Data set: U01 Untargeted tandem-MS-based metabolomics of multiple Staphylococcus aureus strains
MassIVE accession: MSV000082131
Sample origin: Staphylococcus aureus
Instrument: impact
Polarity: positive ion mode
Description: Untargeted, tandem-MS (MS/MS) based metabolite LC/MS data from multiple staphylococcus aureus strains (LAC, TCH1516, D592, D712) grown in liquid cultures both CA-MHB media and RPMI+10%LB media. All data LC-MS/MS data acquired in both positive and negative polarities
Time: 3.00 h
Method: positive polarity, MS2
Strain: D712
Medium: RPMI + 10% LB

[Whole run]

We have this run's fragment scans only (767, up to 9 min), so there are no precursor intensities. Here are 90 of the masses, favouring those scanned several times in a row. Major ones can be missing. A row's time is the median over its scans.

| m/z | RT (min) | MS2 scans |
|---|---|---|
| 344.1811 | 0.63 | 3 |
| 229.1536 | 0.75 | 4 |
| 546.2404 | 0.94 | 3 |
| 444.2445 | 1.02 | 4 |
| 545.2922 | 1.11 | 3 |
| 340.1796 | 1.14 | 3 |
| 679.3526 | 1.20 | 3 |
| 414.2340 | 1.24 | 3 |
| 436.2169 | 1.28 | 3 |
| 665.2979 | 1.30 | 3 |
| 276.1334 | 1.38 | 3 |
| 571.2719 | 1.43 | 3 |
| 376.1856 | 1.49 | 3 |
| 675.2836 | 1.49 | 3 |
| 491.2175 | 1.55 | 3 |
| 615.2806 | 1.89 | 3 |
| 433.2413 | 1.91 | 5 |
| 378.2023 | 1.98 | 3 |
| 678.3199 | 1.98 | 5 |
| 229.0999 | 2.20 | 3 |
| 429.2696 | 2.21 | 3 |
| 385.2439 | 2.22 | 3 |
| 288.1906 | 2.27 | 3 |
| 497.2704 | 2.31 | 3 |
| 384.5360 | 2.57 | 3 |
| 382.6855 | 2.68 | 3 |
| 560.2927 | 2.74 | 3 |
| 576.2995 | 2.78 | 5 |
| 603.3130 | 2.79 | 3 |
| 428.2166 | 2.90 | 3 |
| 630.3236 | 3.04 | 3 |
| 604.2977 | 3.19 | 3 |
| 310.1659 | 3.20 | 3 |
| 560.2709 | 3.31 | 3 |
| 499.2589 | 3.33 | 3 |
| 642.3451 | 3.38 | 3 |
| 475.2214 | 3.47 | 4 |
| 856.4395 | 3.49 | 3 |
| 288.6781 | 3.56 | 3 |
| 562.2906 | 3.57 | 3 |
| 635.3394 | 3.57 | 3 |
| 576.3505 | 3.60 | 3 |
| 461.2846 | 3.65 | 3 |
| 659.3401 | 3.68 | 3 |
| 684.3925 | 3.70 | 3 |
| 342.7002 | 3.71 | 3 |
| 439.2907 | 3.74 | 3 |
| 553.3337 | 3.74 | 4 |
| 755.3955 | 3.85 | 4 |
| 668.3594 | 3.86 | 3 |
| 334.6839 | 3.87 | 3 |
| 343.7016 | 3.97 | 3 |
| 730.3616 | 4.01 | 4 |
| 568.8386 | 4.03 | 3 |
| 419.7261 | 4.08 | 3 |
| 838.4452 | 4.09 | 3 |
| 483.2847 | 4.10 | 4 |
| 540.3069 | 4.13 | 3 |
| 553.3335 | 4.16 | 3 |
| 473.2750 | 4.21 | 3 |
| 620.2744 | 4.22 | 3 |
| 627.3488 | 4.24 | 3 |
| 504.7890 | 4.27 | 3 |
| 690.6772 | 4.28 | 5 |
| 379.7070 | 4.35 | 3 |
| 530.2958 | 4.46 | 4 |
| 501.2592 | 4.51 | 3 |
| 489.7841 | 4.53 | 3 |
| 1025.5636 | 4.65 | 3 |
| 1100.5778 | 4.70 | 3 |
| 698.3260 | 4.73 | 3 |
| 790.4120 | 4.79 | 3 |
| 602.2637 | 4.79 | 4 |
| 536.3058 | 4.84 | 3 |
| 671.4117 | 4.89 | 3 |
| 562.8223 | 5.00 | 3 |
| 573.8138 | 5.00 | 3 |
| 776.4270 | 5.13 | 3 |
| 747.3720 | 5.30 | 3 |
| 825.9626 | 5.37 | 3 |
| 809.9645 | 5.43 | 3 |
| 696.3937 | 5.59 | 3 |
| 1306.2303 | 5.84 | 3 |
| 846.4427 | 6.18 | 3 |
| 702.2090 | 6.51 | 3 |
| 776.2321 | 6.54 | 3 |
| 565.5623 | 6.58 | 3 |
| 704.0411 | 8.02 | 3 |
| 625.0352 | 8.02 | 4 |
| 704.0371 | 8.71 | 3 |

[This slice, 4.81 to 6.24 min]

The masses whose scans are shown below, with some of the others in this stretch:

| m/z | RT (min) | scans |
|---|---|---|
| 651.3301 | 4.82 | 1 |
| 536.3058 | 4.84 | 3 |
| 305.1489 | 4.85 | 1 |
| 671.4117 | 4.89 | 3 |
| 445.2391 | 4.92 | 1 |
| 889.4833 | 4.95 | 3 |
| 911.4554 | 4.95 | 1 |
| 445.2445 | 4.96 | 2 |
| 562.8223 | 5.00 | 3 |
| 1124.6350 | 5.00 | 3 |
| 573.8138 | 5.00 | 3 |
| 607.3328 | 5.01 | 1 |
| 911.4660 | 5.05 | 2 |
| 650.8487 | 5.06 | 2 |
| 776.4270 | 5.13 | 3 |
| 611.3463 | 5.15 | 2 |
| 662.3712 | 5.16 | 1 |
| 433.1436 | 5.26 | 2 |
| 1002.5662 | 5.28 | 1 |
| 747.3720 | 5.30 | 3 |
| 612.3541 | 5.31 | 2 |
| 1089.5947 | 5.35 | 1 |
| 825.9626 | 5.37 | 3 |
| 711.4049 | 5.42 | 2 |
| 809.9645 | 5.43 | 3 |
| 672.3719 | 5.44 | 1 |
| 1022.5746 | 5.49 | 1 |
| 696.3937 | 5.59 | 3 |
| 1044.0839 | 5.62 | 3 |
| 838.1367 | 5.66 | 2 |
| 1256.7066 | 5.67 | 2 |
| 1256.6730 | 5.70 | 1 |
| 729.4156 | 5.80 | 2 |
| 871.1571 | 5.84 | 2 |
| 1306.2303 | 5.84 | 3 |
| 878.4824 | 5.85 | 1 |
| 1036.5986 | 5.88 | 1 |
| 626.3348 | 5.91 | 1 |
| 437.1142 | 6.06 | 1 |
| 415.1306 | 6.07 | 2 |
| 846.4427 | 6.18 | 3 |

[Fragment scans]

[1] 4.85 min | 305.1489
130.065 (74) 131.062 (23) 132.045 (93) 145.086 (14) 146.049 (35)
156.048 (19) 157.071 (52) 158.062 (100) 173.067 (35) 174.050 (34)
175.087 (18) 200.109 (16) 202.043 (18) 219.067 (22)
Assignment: Tentative composition C16H21N2O4+. Much of the strong signal is not assigned to this ion.

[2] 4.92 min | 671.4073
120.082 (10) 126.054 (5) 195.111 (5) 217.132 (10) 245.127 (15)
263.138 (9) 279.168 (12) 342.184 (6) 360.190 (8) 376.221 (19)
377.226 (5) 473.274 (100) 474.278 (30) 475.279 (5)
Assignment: Tentatively CC(C)CC(NC(=O)C(Cc1ccccc1)NC(=O)C1CCCN1C(=O)C1CCCN1C(=O)C(NC(=O)C(N)C(C)C)C(C)C)C(=O)O or a related isomer (C35H54N6O7, [M+H]+). Estimated probability 0.58.
Annotated peaks:
- 126.054 C6H8NO2+
- 217.132 C13H17N2O+
- 245.127 C14H17N2O2+
- 263.138 C14H19N2O3+
- 279.168 C15H23N2O3+
- 342.184 C24H24NO+
- 360.190 C19H26N3O4+
- 376.221 C20H30N3O4+
- 473.274 C25H37N4O5+

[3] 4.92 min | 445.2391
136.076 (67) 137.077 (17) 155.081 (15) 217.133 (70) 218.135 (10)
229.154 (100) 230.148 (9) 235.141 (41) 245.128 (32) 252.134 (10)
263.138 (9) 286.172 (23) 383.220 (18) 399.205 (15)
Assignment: Low-mass fragments fit 136.076 C8H10NO+. Commonly read as 136.076 (tyrosine immonium), though other structures fit.

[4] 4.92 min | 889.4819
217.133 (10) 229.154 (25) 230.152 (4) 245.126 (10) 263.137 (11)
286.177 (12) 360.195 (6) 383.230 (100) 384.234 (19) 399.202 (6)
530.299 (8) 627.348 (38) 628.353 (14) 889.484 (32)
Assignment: Tentatively CCC(C)C(NC(=O)C1CCCN1C(=O)CNC(=O)C1CCCN1C(=O)C(Cc1ccccc1)NC(=O)C1CCCN1C(=O)C(Cc1ccc(O)cc1)NC(=O)C(N)C(C)C)C(=O)O or a related isomer (C46H64N8O10, [M+H]+). Estimated probability 0.51. Likely class: Carboxylic acids and derivatives.
Annotated peaks:
- 217.133 C13H17N2O+
- 229.154 C11H21N2O3+
- 889.484 precursor
Candidates for C46H64N8O10 [M+H]+, with the chance of each:
- CCC(C)C(NC(=O)C1CCCN1C(=O)CNC(=O)C1CCCN1C(=O)C(Cc1ccccc1)NC(=O)C1CCCN1C(=O)C(Cc1ccc(O)cc1)NC(=O)C(N)C(C)C)C(=O)O: 0.38
- something else: 0.62

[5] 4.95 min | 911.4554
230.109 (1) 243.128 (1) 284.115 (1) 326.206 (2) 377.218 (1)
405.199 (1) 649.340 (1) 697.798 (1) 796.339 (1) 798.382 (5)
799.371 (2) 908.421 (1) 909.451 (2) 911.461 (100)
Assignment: Ion C46H64N8NaO10+, likely [M+Na]+ of C46H64N8O10; structure open. Another ion of the same compound would help confirm this. Estimated probability 0.71.

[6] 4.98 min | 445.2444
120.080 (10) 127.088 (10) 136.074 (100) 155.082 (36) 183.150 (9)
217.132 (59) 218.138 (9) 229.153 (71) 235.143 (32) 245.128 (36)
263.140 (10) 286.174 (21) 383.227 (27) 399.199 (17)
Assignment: Mass differences fit C2H6O to 399.199. Low-mass fragments fit 120.080 C8H10N+. Tentative formulas, best first: C23H33N4O5+ 0.13.

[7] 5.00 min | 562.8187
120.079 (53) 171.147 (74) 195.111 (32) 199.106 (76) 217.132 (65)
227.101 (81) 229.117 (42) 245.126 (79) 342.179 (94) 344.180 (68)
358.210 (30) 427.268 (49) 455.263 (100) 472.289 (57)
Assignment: Unknown.

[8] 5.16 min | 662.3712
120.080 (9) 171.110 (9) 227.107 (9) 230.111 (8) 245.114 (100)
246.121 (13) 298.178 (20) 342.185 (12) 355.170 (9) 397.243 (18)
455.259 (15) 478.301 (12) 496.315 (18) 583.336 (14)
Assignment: Low-mass fragments fit 120.080 C8H10N+.

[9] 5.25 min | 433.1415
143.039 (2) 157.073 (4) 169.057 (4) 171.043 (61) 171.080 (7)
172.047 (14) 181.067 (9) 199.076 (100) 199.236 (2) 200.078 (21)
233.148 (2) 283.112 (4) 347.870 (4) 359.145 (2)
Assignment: Tentatively CCOc1ccc2ccccc2c1C(=O)NC(C(=O)O)C1NC(C(=O)O)C(C)(C)S1 (C21H24N2O6S, [M+H]+). Estimated probability 0.68.
Annotated peaks:
- 171.080 C12H11O+
- 181.067 C10H13OS+
- 199.076 C10H15O2S+
Candidates for C21H24N2O6S [M+H]+, with the chance of each:
- CCOc1ccc2ccccc2c1C(=O)NC(C(=O)O)C1NC(C(=O)O)C(C)(C)S1: 0.68
- something else: 0.32

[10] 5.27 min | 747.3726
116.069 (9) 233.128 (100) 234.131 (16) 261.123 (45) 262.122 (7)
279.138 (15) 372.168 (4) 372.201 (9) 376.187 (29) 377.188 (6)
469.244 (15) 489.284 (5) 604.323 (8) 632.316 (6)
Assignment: Ion C39H51N6O9+, likely [M+H]+ of C39H50N6O9; structure open. Estimated probability 0.92. Likely class: Polypeptides.
Annotated peaks:
- 116.069 C5H10NO2+
- 233.128 C13H17N2O2+
- 261.123 C14H17N2O3+
- 262.122 C18H16NO+

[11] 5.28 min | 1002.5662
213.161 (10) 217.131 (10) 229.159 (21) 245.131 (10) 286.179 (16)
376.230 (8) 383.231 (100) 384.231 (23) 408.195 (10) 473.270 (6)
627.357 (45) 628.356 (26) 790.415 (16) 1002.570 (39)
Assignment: Ion C52H76N9O11+, likely [M+H]+ of C52H75N9O11; structure open. Estimated probability 0.86.
Annotated peaks:
- 213.161 C16H21+
- 229.159 C16H21O+
- 286.179 C18H24NO2+
- 1002.570 precursor

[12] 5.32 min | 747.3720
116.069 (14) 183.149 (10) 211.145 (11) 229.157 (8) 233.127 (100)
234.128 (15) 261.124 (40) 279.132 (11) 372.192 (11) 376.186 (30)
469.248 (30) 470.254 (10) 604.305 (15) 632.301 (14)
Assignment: Ion C39H51N6O9+, likely [M+H]+ of C39H50N6O9; structure open. Estimated probability 0.92. Likely class: Polypeptides.
Annotated peaks:
- 183.149 C10H19N2O+
- 211.145 C11H19N2O2+
- 229.157 C16H21O+
- 233.127 C13H17N2O2+
- 469.248 C30H33N2O3+
- 632.301 C34H42N5O7+

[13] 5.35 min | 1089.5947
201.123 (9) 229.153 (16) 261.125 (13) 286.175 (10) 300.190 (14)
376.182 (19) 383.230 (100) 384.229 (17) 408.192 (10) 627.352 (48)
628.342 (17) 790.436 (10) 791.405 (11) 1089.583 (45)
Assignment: Tentatively CCC(C)C(NC(=O)C1CCCN1C(=O)CNC(=O)C1CCCN1C(=O)C(Cc1ccccc1)NC(=O)C1CCCN1C(=O)C(Cc1ccc(O)cc1)NC(=O)C(NC(=O)C(CC(C)C)NC(=O)C(N)CO)C(C)C)C(=O)O or a related isomer (C55H80N10O13, [M+H]+). Estimated probability 0.50.
Annotated peaks:
- 201.123 C9H17N2O3+
- 1089.583 precursor
Candidates for C55H80N10O13 [M+H]+, with the chance of each:
- CCC(C)C(NC(=O)C1CCCN1C(=O)CNC(=O)C1CCCN1C(=O)C(Cc1ccccc1)NC(=O)C1CCCN1C(=O)C(Cc1ccc(O)cc1)NC(=O)C(NC(=O)C(CC(C)C)NC(=O)C(N)CO)C(C)C)C(=O)O: 0.10
- something else: 0.90

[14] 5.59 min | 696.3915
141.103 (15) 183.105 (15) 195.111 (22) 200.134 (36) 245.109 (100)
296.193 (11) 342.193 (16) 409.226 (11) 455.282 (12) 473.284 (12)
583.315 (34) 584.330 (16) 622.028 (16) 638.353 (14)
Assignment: Low-mass fragments fit 141.103 C7H13N2O+.

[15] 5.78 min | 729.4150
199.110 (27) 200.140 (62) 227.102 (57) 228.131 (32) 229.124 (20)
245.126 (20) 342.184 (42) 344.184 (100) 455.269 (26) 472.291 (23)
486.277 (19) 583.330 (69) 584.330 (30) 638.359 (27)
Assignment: Unassigned.

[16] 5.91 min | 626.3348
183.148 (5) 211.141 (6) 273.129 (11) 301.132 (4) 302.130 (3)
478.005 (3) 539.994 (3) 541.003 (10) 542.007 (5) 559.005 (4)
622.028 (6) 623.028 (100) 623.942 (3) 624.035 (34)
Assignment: Tentative composition C31H44N7O7+. Much of the strong signal is not assigned to this ion.

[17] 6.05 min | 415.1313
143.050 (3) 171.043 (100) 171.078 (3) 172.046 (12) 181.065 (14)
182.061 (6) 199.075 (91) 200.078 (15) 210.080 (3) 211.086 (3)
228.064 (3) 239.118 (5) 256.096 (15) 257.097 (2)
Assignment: [M+H]+, C21H22N2O5S, c1cccc2ccc(OCC)c(C(=O)NC3C(=O)N4C3SC(C)(C)C4C(=O)O)c12, nafcillin [level 2]. Compound class: Organic acids and derivatives > Carboxylic acids and derivatives.
Annotated peaks:
- 143.050 C10H7O+
- 182.061 C9H12NOS+
- 210.080 C7H16NO4S+
- 211.086 C13H11N2O+
- 239.118 C15H15N2O+
- 256.096 C15H14NO3+

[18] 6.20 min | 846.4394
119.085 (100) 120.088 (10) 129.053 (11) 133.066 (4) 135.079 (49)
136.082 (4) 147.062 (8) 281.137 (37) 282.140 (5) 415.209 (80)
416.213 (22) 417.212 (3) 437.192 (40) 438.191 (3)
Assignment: Tentative composition C48H64NO12+. Another ion of the same compound would help confirm this. Estimated probability 0.70.
Annotated peaks:
- 119.085 C9H11+
- 129.053 C6H9O3+
- 135.079 C9H11O+
- 281.137 C15H21O5+
- 415.209 C24H31O6+
- 437.192 C26H29O6+

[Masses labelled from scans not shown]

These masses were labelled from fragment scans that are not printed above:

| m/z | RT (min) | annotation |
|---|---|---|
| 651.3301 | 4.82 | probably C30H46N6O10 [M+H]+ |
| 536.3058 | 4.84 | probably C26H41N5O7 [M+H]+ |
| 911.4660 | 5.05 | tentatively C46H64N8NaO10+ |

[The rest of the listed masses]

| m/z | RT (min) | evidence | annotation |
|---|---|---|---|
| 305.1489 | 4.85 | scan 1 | tentatively C16H21N2O4+ (the spectrum may be mixed) |
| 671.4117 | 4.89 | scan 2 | tentatively CC(C)CC(NC(=O)C(Cc1ccccc1)NC(=O)C1CCCN1C(=O)C1CCCN1C(=O)C(NC(=O)C(N)C(C)C)C(C)C)C(=O)O or an isomer, C35H54N6O7 [M+H]+ |
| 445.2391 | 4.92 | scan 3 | unassigned |
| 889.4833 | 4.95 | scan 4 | tentatively CCC(C)C(NC(=O)C1CCCN1C(=O)CNC(=O)C1CCCN1C(=O)C(Cc1ccccc1)NC(=O)C1CCCN1C(=O)C(Cc1ccc(O)cc1)NC(=O)C(N)C(C)C)C(=O)O or an isomer, C46H64N8O10 [M+H]+ |
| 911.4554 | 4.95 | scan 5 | probably C46H64N8O10 [M+Na]+ |
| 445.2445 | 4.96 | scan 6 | unassigned |
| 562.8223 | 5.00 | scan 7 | unassigned |
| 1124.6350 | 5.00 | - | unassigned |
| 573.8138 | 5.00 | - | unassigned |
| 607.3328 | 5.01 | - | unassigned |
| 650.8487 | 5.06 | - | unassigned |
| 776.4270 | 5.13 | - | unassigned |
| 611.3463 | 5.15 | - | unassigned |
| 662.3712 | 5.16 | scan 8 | unassigned |
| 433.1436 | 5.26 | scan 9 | tentatively CCOc1ccc2ccccc2c1C(=O)NC(C(=O)O)C1NC(C(=O)O)C(C)(C)S1, C21H24N2O6S [M+H]+ |
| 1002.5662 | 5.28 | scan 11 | probably C52H75N9O11 [M+H]+ |
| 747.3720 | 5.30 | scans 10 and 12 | probably C39H50N6O9 [M+H]+ |
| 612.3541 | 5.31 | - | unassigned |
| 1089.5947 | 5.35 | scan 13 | tentatively CCC(C)C(NC(=O)C1CCCN1C(=O)CNC(=O)C1CCCN1C(=O)C(Cc1ccccc1)NC(=O)C1CCCN1C(=O)C(Cc1ccc(O)cc1)NC(=O)C(NC(=O)C(CC(C)C)NC(=O)C(N)CO)C(C)C)C(=O)O or an isomer, C55H80N10O13 [M+H]+ |
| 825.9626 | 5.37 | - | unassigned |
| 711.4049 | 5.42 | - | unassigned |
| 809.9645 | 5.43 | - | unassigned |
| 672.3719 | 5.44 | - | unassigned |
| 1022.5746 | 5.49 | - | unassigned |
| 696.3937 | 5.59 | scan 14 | unassigned |
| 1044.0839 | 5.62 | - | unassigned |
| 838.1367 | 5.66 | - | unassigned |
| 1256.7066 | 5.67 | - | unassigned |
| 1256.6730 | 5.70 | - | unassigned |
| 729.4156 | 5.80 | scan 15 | unassigned |
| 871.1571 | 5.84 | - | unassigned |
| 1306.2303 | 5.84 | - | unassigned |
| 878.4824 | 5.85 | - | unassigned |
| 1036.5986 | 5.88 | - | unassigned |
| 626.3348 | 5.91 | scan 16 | tentatively C31H44N7O7+ (the spectrum may be mixed) |
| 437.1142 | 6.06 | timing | probably [M+Na]+ of the molecule that gives 415.1306 (putatively nafcillin) |
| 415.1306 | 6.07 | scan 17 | putatively nafcillin, C21H22N2O5S [M+H]+ |
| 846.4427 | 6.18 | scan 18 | tentatively C48H64NO12+ |

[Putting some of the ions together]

- At 6.07 min, 2 masses probably come from one molecule, putatively nafcillin (C21H22N2O5S): 415.1306 [M+H]+ and 437.1142 [M+Na]+.